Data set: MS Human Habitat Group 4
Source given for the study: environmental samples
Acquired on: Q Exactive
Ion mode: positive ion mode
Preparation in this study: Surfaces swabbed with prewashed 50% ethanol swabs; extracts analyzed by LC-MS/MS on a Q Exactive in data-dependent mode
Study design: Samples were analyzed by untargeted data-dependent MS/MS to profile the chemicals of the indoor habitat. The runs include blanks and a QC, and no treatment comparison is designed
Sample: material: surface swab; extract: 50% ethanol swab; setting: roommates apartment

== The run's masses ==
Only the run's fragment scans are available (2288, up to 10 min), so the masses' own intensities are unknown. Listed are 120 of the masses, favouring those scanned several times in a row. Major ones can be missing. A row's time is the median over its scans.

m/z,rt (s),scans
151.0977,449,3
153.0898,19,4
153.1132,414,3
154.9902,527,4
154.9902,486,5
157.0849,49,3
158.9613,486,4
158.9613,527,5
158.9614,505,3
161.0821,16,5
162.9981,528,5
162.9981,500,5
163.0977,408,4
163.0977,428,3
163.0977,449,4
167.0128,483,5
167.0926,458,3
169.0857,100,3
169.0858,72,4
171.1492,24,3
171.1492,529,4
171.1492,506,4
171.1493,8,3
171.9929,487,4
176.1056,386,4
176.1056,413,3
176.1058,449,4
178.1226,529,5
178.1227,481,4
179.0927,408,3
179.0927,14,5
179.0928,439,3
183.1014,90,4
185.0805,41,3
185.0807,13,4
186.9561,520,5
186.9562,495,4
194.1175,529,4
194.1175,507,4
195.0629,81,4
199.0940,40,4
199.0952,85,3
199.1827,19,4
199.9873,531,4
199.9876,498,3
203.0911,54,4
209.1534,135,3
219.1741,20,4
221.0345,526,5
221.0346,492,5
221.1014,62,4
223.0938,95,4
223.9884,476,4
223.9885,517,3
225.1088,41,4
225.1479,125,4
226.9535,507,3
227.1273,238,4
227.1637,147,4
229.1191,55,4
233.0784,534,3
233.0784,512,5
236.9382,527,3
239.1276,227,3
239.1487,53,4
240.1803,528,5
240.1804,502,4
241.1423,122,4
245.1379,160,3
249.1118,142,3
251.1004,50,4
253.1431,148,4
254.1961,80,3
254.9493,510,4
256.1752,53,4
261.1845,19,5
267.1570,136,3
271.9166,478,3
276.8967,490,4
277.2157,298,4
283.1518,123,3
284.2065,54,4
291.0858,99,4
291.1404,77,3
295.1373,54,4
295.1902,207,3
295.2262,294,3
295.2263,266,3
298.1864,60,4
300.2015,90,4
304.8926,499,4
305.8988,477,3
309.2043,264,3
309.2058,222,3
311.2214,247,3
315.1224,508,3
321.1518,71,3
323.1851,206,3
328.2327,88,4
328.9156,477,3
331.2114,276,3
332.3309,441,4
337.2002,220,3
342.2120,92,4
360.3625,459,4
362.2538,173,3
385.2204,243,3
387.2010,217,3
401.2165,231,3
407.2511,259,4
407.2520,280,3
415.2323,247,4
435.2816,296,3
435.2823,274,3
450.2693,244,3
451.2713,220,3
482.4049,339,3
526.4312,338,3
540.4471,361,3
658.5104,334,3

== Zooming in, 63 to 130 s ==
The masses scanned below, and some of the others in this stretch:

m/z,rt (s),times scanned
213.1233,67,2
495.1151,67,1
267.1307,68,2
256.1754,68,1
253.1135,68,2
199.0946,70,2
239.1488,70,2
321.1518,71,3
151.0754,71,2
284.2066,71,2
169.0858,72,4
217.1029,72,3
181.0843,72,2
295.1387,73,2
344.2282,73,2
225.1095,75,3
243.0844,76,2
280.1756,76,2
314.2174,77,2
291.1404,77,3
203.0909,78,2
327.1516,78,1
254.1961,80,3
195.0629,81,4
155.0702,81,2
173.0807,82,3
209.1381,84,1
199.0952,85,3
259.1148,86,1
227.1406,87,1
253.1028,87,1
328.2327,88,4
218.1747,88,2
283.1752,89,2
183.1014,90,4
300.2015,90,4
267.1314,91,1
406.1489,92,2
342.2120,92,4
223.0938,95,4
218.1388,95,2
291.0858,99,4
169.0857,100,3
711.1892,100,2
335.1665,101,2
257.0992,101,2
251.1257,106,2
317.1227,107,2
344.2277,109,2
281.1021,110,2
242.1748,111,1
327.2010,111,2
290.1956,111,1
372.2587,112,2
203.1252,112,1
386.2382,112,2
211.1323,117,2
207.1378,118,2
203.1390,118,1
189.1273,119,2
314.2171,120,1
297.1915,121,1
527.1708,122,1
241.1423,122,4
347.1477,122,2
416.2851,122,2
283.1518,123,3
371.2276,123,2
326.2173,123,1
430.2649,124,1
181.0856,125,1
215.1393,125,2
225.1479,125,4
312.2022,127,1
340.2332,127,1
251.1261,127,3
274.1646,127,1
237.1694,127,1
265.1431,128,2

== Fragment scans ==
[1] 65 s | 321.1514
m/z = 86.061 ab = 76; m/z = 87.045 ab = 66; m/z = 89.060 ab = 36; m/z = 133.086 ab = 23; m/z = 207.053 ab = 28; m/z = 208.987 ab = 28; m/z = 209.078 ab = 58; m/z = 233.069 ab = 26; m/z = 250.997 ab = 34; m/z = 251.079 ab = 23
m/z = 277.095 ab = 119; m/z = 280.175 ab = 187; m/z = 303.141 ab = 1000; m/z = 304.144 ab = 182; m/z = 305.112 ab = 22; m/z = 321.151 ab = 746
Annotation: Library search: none. Ranked ion formulas (unconfirmed): C18H25O3S+ 0.19. Losses from the precursor: H2O to 303.141. By mass alone: 87.045 C4H7O2+, 86.061 C4H8NO+.

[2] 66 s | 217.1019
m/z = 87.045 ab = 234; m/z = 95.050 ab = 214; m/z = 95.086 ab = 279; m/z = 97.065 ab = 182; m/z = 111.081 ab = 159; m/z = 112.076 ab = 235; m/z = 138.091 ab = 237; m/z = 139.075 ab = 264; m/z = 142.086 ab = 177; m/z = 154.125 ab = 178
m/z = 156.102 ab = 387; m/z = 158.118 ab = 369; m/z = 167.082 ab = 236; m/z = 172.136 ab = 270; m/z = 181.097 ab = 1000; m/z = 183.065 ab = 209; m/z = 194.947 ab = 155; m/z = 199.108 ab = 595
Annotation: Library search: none. Formula: undetermined. By mass alone: 158.118 C8H16NO2+, 142.086 C7H12NO2+, 112.076 C6H10NO+, 111.081 C7H11O+, 97.065 C6H9O+, 95.086 C7H11+, 95.050 C6H7O+, 87.045 C4H7O2+.

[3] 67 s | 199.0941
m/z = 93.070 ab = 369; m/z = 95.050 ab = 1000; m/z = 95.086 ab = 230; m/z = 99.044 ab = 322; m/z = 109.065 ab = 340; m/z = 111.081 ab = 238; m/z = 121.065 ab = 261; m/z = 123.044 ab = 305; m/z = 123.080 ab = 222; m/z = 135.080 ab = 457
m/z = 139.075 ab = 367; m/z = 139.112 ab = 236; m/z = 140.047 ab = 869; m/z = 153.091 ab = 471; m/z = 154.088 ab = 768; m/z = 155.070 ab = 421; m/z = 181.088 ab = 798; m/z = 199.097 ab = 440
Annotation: Best ion formula, uncertain: C8H16NaO4+. Another ion of the same compound would help confirm this.

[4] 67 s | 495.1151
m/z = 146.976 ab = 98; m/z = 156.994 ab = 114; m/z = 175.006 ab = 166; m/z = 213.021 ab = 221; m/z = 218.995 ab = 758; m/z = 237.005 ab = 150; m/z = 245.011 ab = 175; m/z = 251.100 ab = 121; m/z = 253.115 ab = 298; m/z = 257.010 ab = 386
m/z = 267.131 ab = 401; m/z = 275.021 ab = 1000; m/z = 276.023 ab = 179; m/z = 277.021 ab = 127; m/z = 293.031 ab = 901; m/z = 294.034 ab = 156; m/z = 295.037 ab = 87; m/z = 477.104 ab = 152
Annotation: Reads as iron adduct ion (FeC18H31O12+). Confidence 0.57.

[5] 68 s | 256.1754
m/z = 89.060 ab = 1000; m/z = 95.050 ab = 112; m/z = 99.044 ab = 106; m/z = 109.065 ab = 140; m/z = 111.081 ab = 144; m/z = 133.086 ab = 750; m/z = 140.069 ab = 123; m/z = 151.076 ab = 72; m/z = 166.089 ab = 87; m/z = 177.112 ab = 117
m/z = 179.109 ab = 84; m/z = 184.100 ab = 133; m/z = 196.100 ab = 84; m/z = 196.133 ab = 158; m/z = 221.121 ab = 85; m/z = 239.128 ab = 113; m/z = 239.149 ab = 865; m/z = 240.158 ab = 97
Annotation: [M+NH4]+ of C10H22O6, probably pentaethylene glycol, OCCOCCOCCOCCOCCO. Confidence 0.78.
Candidates for C10H22O6 [M+NH4]+, with the chance of each: pentaethylene glycol, OCCOCCOCCOCCOCCO (0.78); not listed (0.22)
Peaks: 89.060 = C4H9O2+ (*CCOCCO); 95.050 = C6H7O+; 99.044 = C5H7O2+; 109.065 = C7H9O+; 111.081 = C7H11O+; 177.112 = C8H17O4+ (*CCOCCOCCOCCO); 239.149 = C10H23O6+ (loss of NH3)

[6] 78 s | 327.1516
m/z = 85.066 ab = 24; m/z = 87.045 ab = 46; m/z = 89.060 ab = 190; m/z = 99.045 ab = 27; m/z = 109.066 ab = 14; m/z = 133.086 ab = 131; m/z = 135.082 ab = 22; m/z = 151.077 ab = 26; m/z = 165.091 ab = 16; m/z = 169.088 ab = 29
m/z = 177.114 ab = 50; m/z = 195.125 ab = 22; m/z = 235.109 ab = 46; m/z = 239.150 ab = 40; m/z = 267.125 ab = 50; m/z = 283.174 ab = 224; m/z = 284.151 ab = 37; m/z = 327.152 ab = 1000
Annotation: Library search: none. Formula: undetermined. By mass alone: 109.066 C7H9O+, 89.060 C4H9O2+, 87.045 C4H7O2+.

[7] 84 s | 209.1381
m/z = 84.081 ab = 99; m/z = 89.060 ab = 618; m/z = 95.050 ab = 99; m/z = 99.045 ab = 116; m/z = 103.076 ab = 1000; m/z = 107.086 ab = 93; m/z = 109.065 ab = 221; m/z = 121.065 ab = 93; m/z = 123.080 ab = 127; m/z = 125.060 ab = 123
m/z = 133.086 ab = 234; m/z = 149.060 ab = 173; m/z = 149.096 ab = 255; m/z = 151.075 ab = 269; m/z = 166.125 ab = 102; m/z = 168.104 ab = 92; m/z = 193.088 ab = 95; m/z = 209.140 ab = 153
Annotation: [M+H]+ of C9H20O5; best candidate, uncertain: COCCOCCOCCOCCO. Confidence 0.53.
Candidates for C9H20O5 [M+H]+, with the chance of each: COCCOCCOCCOCCO (0.53); not listed (0.47)
Peaks: 89.060 = C4H9O2+; 95.050 = C6H7O+; 99.045 = C5H7O2+; 103.076 = C5H11O2+; 107.086 = C8H11+; 109.065 = C7H9O+; 121.065 = C8H9O+; 125.060 = C7H9O2+; 209.140 = C9H21O5+ precursor

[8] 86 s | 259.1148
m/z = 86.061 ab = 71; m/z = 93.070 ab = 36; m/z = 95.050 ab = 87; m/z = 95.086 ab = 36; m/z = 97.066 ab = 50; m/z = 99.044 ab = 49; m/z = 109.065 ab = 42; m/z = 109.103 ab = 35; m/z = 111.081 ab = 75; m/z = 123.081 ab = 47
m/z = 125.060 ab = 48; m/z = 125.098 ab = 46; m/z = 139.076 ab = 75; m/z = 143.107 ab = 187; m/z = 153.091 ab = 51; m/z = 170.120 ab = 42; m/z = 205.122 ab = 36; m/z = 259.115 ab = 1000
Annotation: Best ion formula, uncertain: C10H20NaO6+. Another ion of the same compound would help confirm this. Confidence 0.57.
Peaks: 93.070 = C7H9+; 95.050 = C6H7O+; 95.086 = C7H11+; 99.044 = C5H7O2+; 109.065 = C7H9O+; 111.081 = C7H11O+; 125.060 = C7H9O2+; 139.076 = C8H11O2+; 143.107 = C8H15O2+; 153.091 = C9H13O2+; 259.115 = C10H20NaO6+ precursor

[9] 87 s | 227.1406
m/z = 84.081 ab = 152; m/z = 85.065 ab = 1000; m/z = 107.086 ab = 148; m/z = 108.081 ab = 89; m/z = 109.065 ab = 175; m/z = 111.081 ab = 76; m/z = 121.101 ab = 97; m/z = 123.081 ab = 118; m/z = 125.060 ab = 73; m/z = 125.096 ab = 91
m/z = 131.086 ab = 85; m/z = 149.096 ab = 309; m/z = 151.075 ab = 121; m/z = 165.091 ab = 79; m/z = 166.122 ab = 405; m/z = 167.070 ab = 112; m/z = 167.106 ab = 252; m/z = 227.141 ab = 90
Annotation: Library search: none. Formula: undetermined. By mass alone: 131.086 C10H11+, 125.060 C7H9O2+, 121.101 C9H13+, 111.081 C7H11O+, 109.065 C7H9O+, 108.081 C7H10N+, 107.086 C8H11+, 85.065 C5H9O+, 84.081 C5H10N+.

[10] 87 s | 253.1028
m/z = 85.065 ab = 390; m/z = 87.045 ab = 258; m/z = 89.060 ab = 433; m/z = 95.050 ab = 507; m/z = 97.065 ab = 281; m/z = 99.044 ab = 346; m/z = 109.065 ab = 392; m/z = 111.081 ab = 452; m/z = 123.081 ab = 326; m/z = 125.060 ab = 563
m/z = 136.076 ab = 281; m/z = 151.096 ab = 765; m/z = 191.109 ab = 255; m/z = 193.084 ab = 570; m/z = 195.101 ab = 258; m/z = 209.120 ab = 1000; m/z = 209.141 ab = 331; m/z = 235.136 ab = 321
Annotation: Elutes with scan 7, and the two masses fit one molecule, C9H20O5, as [M+H]+ there and [M+2Na-H]+ here. Without that clue: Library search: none. Formula: undetermined. By mass alone: 125.060 C7H9O2+, 111.081 C7H11O+, 99.044 C5H7O2+, 97.065 C6H9O+, 95.050 C6H7O+, 89.060 C4H9O2+, 87.045 C4H7O2+, 85.065 C5H9O+.

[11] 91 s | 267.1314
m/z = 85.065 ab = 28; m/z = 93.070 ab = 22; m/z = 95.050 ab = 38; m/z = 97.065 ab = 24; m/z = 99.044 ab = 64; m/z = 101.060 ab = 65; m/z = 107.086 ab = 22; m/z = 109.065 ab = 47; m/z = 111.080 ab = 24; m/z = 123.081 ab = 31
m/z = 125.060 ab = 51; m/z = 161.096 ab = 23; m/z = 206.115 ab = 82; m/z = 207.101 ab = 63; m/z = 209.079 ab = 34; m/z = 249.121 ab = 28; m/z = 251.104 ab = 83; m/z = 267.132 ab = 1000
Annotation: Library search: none. Formula: undetermined. Losses from the precursor: H2O to 249.121. By mass alone: 125.060 C7H9O2+, 111.080 C7H11O+, 109.065 C7H9O+, 107.086 C8H11+, 101.060 C5H9O2+, 99.044 C5H7O2+, 97.065 C6H9O+, 95.050 C6H7O+, 93.070 C7H9+, 85.065 C5H9O+.

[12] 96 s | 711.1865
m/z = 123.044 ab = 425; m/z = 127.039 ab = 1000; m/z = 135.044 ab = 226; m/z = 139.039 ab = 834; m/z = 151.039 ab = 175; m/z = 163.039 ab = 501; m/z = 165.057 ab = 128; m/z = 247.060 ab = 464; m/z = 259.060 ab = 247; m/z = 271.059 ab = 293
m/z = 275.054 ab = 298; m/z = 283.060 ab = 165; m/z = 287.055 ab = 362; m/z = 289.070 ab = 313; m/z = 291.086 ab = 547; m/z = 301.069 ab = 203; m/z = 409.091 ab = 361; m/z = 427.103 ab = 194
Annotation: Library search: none. Ranked ion formulas (unconfirmed): C33H36NaO16+ 0.19. By mass alone: 127.039 C6H7O3+, 123.044 C7H7O2+.

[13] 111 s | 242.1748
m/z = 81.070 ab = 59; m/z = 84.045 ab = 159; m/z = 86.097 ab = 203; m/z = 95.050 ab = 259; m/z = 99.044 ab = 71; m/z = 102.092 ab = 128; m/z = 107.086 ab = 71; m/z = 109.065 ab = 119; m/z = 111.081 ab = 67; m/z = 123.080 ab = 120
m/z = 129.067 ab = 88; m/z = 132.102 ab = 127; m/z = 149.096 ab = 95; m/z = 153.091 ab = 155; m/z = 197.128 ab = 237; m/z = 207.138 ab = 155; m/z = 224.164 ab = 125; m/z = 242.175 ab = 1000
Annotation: Best ion formula, uncertain: C13H24NO3+. Confidence 0.79.
Peaks: 81.070 = C6H9+; 84.045 = C4H6NO+; 86.097 = C5H12N+; 95.050 = C6H7O+; 99.044 = C5H7O2+; 102.092 = C5H12NO+; 107.086 = C8H11+; 109.065 = C7H9O+; 111.081 = C7H11O+; 132.102 = C6H14NO2+; 149.096 = C10H13O+; 153.091 = C9H13O2+ (loss of C4H11NO); 207.138 = C13H19O2+ (loss of H2O + NH3); 224.164 = C13H22NO2+ (loss of H2O); 242.175 = C13H24NO3+ precursor

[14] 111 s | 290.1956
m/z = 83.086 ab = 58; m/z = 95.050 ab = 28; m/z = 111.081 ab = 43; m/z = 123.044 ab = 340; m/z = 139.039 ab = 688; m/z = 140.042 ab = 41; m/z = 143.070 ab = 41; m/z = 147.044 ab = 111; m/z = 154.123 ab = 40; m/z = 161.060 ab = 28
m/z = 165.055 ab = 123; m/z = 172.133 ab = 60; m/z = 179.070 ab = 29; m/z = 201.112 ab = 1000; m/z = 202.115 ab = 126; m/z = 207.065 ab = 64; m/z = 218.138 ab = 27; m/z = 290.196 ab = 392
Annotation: Best ion formula, uncertain: C14H28NO5+. Confidence 0.73.
Peaks: 83.086 = C6H11+; 111.081 = C7H11O+; 123.044 = C7H7O2+; 139.039 = C7H7O3+; 143.070 = C7H11O3+; 147.044 = C9H7O2+; 154.123 = C9H16NO+; 172.133 = C9H18NO2+; 201.112 = C10H17O4+ (loss of C4H11NO); 290.196 = C14H28NO5+ precursor

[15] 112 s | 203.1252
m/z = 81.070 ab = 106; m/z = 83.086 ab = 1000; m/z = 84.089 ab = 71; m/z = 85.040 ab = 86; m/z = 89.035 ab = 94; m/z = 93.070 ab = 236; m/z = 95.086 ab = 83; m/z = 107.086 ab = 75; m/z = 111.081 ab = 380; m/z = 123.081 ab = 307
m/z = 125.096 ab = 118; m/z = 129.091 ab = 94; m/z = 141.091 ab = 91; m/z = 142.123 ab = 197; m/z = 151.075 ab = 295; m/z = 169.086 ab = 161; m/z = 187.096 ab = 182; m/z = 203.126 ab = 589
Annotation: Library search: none. Formula: undetermined. By mass alone: 129.091 C7H13O2+.

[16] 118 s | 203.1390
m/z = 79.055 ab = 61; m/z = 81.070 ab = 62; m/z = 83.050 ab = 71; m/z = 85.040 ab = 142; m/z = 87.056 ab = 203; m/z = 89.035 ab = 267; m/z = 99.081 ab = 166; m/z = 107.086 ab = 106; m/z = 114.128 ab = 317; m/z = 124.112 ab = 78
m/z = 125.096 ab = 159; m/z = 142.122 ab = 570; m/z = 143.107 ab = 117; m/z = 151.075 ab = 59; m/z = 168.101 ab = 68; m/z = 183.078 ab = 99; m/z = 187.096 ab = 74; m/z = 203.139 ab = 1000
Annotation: Composition C9H19N2O3+; not identified further. Confidence 0.99.
Peaks: 79.055 = C6H7+; 81.070 = C6H9+; 83.050 = C5H7O+; 85.040 = C3H5N2O+; 87.056 = C3H7N2O+; 89.035 = C2H5N2O2+; 99.081 = C6H11O+; 107.086 = C8H11+; 114.128 = C7H16N+ (loss of C2H3NO3); 124.112 = C8H14N+ (loss of CH5NO3); 142.122 = C8H16NO+ (loss of CH3NO2); 143.107 = C8H15O2+ (loss of CH4N2O); 168.101 = C9H14NO2+ (loss of H2O + NH3); 203.139 = C9H19N2O3+ precursor

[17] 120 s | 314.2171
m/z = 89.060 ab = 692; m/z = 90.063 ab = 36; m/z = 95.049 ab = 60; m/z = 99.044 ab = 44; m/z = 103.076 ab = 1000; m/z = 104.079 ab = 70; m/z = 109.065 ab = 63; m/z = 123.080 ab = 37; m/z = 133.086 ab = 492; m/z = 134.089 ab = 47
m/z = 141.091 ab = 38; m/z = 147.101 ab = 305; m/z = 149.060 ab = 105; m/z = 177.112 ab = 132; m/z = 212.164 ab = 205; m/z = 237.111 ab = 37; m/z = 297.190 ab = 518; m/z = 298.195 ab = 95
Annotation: Composition C13H32NO7+; not identified further. Confidence 1.00.
Peaks: 89.060 = C4H9O2+; 95.049 = C6H7O+; 99.044 = C5H7O2+; 103.076 = C5H11O2+; 109.065 = C7H9O+; 147.101 = C7H15O3+; 149.060 = C9H9O2+; 212.164 = C12H22NO2+; 297.190 = C13H29O7+ (loss of NH3)

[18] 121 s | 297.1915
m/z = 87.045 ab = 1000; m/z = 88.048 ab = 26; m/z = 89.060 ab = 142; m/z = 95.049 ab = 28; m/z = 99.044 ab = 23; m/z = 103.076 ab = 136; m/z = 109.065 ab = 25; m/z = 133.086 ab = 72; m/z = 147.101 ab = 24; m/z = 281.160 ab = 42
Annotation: [M+H]+ of C13H28O7; best candidate, uncertain: hexaethylene glycol monomethyl ether, COCCOCCOCCOCCOCCOCCO. Confidence 0.56.
Candidates for C13H28O7 [M+H]+, with the chance of each: hexaethylene glycol monomethyl ether, COCCOCCOCCOCCOCCOCCO (0.56); not listed (0.44)
Peaks: 87.045 = C4H7O2+; 89.060 = C4H9O2+; 103.076 = C5H11O2+; 281.160 = C12H25O7+ (loss of CH4)

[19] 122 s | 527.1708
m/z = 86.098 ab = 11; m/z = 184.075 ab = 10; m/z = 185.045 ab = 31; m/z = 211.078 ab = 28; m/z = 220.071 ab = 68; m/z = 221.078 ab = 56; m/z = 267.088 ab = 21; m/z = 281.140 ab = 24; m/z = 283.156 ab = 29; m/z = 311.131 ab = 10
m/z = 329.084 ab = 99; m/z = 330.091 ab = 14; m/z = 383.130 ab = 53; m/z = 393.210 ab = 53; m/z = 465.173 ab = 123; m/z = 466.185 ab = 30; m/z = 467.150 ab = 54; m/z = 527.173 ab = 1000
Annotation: C22H32NaO13+; most likely C22H32O13 as [M+Na]+. No structure assigned. Confidence 0.94.
Candidates for C22H32O13 [M+Na]+, with the chance of each: COc1cc(CCO)cc(OC)c1OC1OC(COC(=O)CC(C)(O)CC(=O)O)C(O)C(O)C1O (in silico) (0.10); COc1cc(CC(O)CO)ccc1OC1OC(COC(=O)CC(C)(O)CC(=O)O)C(O)C(O)C1O (in silico) (0.04); not listed (0.86)
Peaks: 185.045 = C8H9O5+; 220.071 = C10H13NaO4+•; 221.078 = C10H14NaO4+; 329.084 = C12H18NaO9+; 383.130 = C16H24NaO9+; 465.173 = C21H30NaO10+ (loss of CH2O3); 527.173 = C22H32NaO13+ precursor

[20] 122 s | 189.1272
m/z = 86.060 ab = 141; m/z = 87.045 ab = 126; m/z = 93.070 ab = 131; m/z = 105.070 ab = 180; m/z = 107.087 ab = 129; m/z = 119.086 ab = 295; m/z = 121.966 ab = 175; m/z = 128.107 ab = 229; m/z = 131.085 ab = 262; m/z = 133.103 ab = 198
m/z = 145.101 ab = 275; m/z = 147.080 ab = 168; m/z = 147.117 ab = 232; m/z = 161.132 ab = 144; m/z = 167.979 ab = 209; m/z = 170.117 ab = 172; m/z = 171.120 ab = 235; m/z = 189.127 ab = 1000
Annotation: Composition C13H17O+; not identified further. Confidence 1.00.
Peaks: 93.070 = C7H9+ (loss of C6H8O); 105.070 = C8H9+ (loss of C5H8O); 119.086 = C9H11+ (loss of C4H6O); 131.085 = C10H11+ (loss of C3H6O); 145.101 = C11H13+ (loss of C2H4O); 147.080 = C10H11O+ (loss of C3H6); 147.117 = C11H15+ (loss of C2H2O); 161.132 = C12H17+ (loss of CO); 189.127 = C13H17O+ precursor

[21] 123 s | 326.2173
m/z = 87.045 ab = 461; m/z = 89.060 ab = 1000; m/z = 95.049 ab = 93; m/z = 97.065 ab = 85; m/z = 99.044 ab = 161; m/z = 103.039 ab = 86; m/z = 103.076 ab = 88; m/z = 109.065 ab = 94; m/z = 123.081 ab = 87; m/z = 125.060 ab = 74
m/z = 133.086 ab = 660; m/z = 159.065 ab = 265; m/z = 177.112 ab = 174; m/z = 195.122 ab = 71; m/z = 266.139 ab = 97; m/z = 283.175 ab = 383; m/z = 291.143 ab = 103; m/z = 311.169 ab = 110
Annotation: Composition C14H32NO7+; not identified further. Another ion of the same compound would help confirm this. Confidence 0.91.
Peaks: 87.045 = C4H7O2+; 89.060 = C4H9O2+; 95.049 = C6H7O+; 97.065 = C6H9O+; 99.044 = C5H7O2+; 103.039 = C4H7O3+; 103.076 = C5H11O2+; 109.065 = C7H9O+; 125.060 = C7H9O2+; 159.065 = C7H11O4+; 177.112 = C8H17O4+; 283.175 = C12H27O7+ (loss of C2H5N)

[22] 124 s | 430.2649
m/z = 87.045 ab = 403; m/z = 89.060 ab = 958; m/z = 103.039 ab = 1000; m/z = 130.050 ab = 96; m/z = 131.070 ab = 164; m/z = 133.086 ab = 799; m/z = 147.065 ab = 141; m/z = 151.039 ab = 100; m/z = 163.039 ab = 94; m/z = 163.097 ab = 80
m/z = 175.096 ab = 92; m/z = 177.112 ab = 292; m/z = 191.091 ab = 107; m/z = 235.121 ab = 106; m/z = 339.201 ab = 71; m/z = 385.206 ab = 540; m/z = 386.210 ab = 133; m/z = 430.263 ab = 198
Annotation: C18H40NO10+; most likely C18H36O10 as [M+NH4]+. No structure assigned. Confidence 0.93.
Candidates for C18H36O10 [M+NH4]+, with the chance of each: CCOC(=O)COCCOCCOCCOCCOCCOCCOCCO (0.35); COC(=O)CCOCCOCCOCCOCCOCCOCCOCCO (0.13); not listed (0.52)
Peaks: 87.045 = C4H7O2+; 89.060 = C4H9O2+; 103.039 = C4H7O3+; 131.070 = C6H11O3+; 147.065 = C6H11O4+; 151.039 = C8H7O3+; 163.039 = C9H7O3+; 163.097 = C7H15O4+; 175.096 = C8H15O4+; 177.112 = C8H17O4+; 191.091 = C8H15O5+; 235.121 = C13H17NO3+•; 339.201 = C15H31O8+ (loss of C3H9NO2); 385.206 = C16H33O10+ (loss of C2H7N); 430.263 = C18H40NO10+ precursor

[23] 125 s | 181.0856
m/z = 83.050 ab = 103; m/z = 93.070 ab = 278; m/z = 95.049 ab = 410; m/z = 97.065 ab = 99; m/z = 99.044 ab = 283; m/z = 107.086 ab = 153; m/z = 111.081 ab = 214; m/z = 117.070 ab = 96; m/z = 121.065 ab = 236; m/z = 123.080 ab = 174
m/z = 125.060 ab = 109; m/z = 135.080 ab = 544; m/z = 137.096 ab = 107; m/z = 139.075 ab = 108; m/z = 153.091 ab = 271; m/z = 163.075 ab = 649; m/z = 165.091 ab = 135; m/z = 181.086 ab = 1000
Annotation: Composition C10H13O3+; not identified further. Confidence 1.00.
Peaks: 83.050 = C5H7O+ (loss of C5H6O2); 93.070 = C7H9+ (loss of C3H4O3); 95.049 = C6H7O+ (loss of C4H6O2); 97.065 = C6H9O+ (loss of C4H4O2); 99.044 = C5H7O2+ (loss of C5H6O); 107.086 = C8H11+ (loss of C2H2O3); 111.081 = C7H11O+ (loss of C3H2O2); 117.070 = C9H9+ (loss of CH2O2 + H2O); 121.065 = C8H9O+ (loss of C2H4O2); 125.060 = C7H9O2+ (loss of C3H4O); 135.080 = C9H11O+ (loss of CH2O2); 137.096 = C9H13O+ (loss of CO2); 139.075 = C8H11O2+ (loss of C2H2O); 153.091 = C9H13O2+ (loss of CO); 163.075 = C10H11O2+ (loss of H2O); 181.086 = C10H13O3+ precursor

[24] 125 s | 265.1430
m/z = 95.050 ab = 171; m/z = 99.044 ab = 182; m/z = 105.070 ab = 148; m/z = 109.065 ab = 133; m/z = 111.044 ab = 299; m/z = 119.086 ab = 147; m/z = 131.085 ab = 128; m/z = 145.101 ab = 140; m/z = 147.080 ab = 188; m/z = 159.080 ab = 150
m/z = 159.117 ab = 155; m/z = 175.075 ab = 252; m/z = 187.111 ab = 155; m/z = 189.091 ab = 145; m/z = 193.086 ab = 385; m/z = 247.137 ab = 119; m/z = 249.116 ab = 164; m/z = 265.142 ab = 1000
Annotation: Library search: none. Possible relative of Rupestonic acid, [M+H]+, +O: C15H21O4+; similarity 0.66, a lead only. Ranked ion formulas (unconfirmed): C15H21O4+ 0.68. Assuming C15H21O4+: assigned ions: 193.086 C11H13O3+, 189.091 C12H13O2+, 187.111 C13H15O+, 175.075 C11H11O2+, 159.117 C12H15+, 159.080 C11H11O+, 147.080 C10H11O+, 145.101 C11H13+, 131.085 C10H11+, 119.086 C9H11+, 111.044 C6H7O2+, 109.065 C7H9O+, 105.070 C8H9+, 99.044 C5H7O2+, 95.050 C6H7O+. Losses from the precursor: C6H10O4 to 119.086.

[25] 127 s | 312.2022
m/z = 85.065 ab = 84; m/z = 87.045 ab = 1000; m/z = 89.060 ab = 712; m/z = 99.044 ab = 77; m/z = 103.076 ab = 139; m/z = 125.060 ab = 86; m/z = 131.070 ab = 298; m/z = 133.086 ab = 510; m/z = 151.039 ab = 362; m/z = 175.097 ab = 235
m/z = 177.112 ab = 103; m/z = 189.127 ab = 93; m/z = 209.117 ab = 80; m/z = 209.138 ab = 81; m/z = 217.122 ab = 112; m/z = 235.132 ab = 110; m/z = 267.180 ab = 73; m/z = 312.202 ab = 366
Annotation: C13H30NO7+; most likely C13H26O7 as [M+NH4]+. No structure assigned. Confidence 0.95.
Candidates for C13H26O7 [M+NH4]+, with the chance of each: COCCOCCOCCOCCOCCC(=O)OC (0.23); OCCOCCOCCOCCOCCOCC1CO1 (0.04); not listed (0.73)
Peaks: 85.065 = C5H9O+; 87.045 = C4H7O2+; 89.060 = C4H9O2+; 99.044 = C5H7O2+; 103.076 = C5H11O2+; 125.060 = C7H9O2+; 131.070 = C6H11O3+; 151.039 = C8H7O3+; 177.112 = C8H17O4+; 209.117 = C12H17O3+; 209.138 = C9H21O5+; 267.180 = C12H27O6+ (loss of CH3NO); 312.202 = C13H30NO7+ precursor

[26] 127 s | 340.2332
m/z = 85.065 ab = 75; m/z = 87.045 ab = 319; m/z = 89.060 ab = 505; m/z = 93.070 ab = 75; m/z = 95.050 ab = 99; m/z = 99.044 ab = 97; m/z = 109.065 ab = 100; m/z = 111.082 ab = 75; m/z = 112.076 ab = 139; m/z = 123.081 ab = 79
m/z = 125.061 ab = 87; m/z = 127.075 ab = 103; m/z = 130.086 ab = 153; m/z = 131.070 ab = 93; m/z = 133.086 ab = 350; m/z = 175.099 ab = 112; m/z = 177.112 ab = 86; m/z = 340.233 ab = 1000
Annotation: Composition C15H34NO7+; not identified further. Confidence 0.93.
Peaks: 85.065 = C5H9O+; 87.045 = C4H7O2+; 89.060 = C4H9O2+; 93.070 = C7H9+; 95.050 = C6H7O+; 99.044 = C5H7O2+; 109.065 = C7H9O+; 127.075 = C7H11O2+; 131.070 = C6H11O3+; 175.099 = C11H13NO+•; 177.112 = C8H17O4+; 340.233 = C15H34NO7+ precursor

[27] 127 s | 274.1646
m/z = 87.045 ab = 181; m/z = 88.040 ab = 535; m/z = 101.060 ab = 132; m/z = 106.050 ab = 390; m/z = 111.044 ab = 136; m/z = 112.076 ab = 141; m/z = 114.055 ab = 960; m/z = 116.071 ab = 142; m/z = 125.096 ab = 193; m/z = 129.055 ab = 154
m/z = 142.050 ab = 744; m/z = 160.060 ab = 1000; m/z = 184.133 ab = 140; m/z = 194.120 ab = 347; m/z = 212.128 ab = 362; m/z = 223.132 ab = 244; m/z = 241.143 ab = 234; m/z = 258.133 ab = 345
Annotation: Composition C13H24NO5+; not identified further. Confidence 0.99.
Peaks: 87.045 = C4H7O2+; 88.040 = C3H6NO2+; 101.060 = C5H9O2+; 106.050 = C3H8NO3+; 111.044 = C6H7O2+; 112.076 = C6H10NO+; 114.055 = C5H8NO2+; 116.071 = C5H10NO2+; 129.055 = C6H9O3+; 142.050 = C6H8NO3+; 160.060 = C6H10NO4+; 184.133 = C10H18NO2+ (loss of C3H6O3); 212.128 = C11H18NO3+ (loss of C2H6O2); 258.133 = C12H20NO5+ (loss of CH4)

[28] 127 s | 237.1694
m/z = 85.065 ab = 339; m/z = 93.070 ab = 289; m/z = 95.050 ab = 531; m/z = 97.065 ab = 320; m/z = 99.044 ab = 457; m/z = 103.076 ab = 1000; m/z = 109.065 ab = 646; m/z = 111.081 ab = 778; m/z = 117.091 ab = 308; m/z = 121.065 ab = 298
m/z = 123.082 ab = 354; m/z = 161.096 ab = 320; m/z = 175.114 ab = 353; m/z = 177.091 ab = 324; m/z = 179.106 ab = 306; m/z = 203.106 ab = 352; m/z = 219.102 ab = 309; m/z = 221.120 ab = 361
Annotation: C11H25O5+; most likely C11H24O5 as [M+H]+. No structure assigned. Confidence 0.94.
Candidates for C11H24O5 [M+H]+, with the chance of each: CC(O)COC(C)COC(C)COCCO (0.06); COCCOCCCOCCOCCOC (in silico) (0.04); not listed (0.90)
Peaks: 85.065 = C5H9O+; 93.070 = C7H9+; 95.050 = C6H7O+; 97.065 = C6H9O+; 99.044 = C5H7O2+; 103.076 = C5H11O2+; 109.065 = C7H9O+; 111.081 = C7H11O+; 117.091 = C6H13O2+; 121.065 = C8H9O+

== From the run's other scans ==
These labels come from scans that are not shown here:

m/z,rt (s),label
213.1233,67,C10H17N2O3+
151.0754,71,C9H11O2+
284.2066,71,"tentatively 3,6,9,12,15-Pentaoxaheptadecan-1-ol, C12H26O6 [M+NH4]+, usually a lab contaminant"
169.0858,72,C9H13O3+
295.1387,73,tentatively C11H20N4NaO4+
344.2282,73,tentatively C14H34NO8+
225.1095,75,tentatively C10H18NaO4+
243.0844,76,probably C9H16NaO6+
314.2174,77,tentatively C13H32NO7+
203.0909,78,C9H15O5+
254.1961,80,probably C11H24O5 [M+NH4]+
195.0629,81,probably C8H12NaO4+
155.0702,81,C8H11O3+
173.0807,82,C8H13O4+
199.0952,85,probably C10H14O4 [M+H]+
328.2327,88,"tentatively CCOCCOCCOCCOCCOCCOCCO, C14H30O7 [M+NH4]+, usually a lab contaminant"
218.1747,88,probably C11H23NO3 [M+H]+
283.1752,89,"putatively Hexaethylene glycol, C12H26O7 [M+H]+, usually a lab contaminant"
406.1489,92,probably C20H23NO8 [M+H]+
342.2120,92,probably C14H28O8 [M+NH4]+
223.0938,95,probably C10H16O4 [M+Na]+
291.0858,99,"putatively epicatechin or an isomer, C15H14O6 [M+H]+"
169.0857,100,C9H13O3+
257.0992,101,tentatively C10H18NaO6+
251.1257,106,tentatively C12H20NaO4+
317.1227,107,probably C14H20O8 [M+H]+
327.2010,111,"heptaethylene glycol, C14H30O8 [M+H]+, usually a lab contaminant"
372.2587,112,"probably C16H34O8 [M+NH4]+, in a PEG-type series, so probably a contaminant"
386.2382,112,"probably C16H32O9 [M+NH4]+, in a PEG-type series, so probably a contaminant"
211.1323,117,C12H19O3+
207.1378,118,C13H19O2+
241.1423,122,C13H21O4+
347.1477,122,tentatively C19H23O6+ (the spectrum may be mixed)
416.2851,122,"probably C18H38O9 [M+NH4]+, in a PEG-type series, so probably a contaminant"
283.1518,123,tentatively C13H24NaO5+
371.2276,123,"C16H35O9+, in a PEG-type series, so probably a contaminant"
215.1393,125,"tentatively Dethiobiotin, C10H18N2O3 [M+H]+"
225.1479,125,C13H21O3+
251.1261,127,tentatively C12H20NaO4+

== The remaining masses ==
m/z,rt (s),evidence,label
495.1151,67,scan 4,probably an iron adduct ion
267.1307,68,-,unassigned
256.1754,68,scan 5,"likely pentaethylene glycol, C10H22O6 [M+NH4]+, usually a lab contaminant"
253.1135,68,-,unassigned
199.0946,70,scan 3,tentatively C8H16NaO4+
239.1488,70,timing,"probably [M+H]+ of the molecule that gives 256.1754 (likely pentaethylene glycol), usually a lab contaminant"
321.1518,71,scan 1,unassigned
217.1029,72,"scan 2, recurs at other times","unassigned (perhaps background, or a peak's tail)"
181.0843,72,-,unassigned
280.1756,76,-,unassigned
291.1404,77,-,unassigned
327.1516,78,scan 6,unassigned
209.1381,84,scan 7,"tentatively COCCOCCOCCOCCO, C9H20O5 [M+H]+, usually a lab contaminant"
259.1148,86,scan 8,tentatively C10H20NaO6+
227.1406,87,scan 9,unassigned
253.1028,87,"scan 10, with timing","probably [M+2Na-H]+ of the molecule that gives 209.1381 (tentatively COCCOCCOCCOCCO), usually a lab contaminant"
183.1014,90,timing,probably [M+H-H2O]+ of the molecule that gives 223.0938 (C10H16O4)
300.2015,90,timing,"probably [M+NH4]+ of the molecule that gives 283.1752 (putatively Hexaethylene glycol), usually a lab contaminant"
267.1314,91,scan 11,unassigned
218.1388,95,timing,probably [M+NH4]+ of the molecule that gives 223.0938 (C10H16O4)
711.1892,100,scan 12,unassigned
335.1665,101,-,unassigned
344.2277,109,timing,"probably [M+NH4]+ of the molecule that gives 327.2010 (heptaethylene glycol), usually a lab contaminant"
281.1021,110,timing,probably [M+H-2H2O]+ of the molecule that gives 317.1227 (C14H20O8)
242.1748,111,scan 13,tentatively C13H24NO3+
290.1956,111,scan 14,tentatively C14H28NO5+
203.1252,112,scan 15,unassigned
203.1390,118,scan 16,C9H19N2O3+
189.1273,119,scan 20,C13H17O+
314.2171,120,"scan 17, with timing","probably [M+NH4]+ of the molecule that gives 297.1915 (tentatively hexaethylene glycol monomethyl ether), usually a lab contaminant"
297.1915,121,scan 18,"tentatively hexaethylene glycol monomethyl ether, C13H28O7 [M+H]+, usually a lab contaminant"
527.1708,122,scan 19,probably C22H32O13 [M+Na]+
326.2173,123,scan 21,probably C14H32NO7+
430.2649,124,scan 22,"probably C18H36O10 [M+NH4]+, in a PEG-type series, so probably a contaminant"
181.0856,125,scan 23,C10H13O3+
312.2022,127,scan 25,probably C13H26O7 [M+NH4]+
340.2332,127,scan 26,C15H34NO7+
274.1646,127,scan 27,C13H24NO5+
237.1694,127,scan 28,probably C11H24O5 [M+H]+
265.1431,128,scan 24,unassigned

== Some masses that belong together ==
- At 68 s, 2 masses probably come from one molecule, likely pentaethylene glycol (C10H22O6), usually a lab contaminant: 256.1754 [M+NH4]+ and 239.1488 [M+H]+.
- At 84 s, 2 masses probably come from one molecule, tentatively COCCOCCOCCOCCO (C9H20O5), usually a lab contaminant: 209.1381 [M+H]+ and 253.1028 [M+2Na-H]+.
- At 89 s, 2 masses probably come from one molecule, putatively Hexaethylene glycol (C12H26O7), usually a lab contaminant: 283.1752 [M+H]+ and 300.2015 [M+NH4]+.
- At 95 s, 3 masses probably come from one molecule, C10H16O4: 223.0938 [M+Na]+, 218.1388 [M+NH4]+ and 183.1014 [M+H-H2O]+.
- At 107 s, 2 masses probably come from one molecule, C14H20O8: 317.1227 [M+H]+ and 281.1021 [M+H-2H2O]+.
- At 111 s, 2 masses probably come from one molecule, heptaethylene glycol (C14H30O8), usually a lab contaminant: 327.2010 [M+H]+ and 344.2277 [M+NH4]+.
- At 121 s, 2 masses probably come from one molecule, tentatively hexaethylene glycol monomethyl ether (C13H28O7), usually a lab contaminant: 297.1915 [M+H]+ and 314.2171 [M+NH4]+.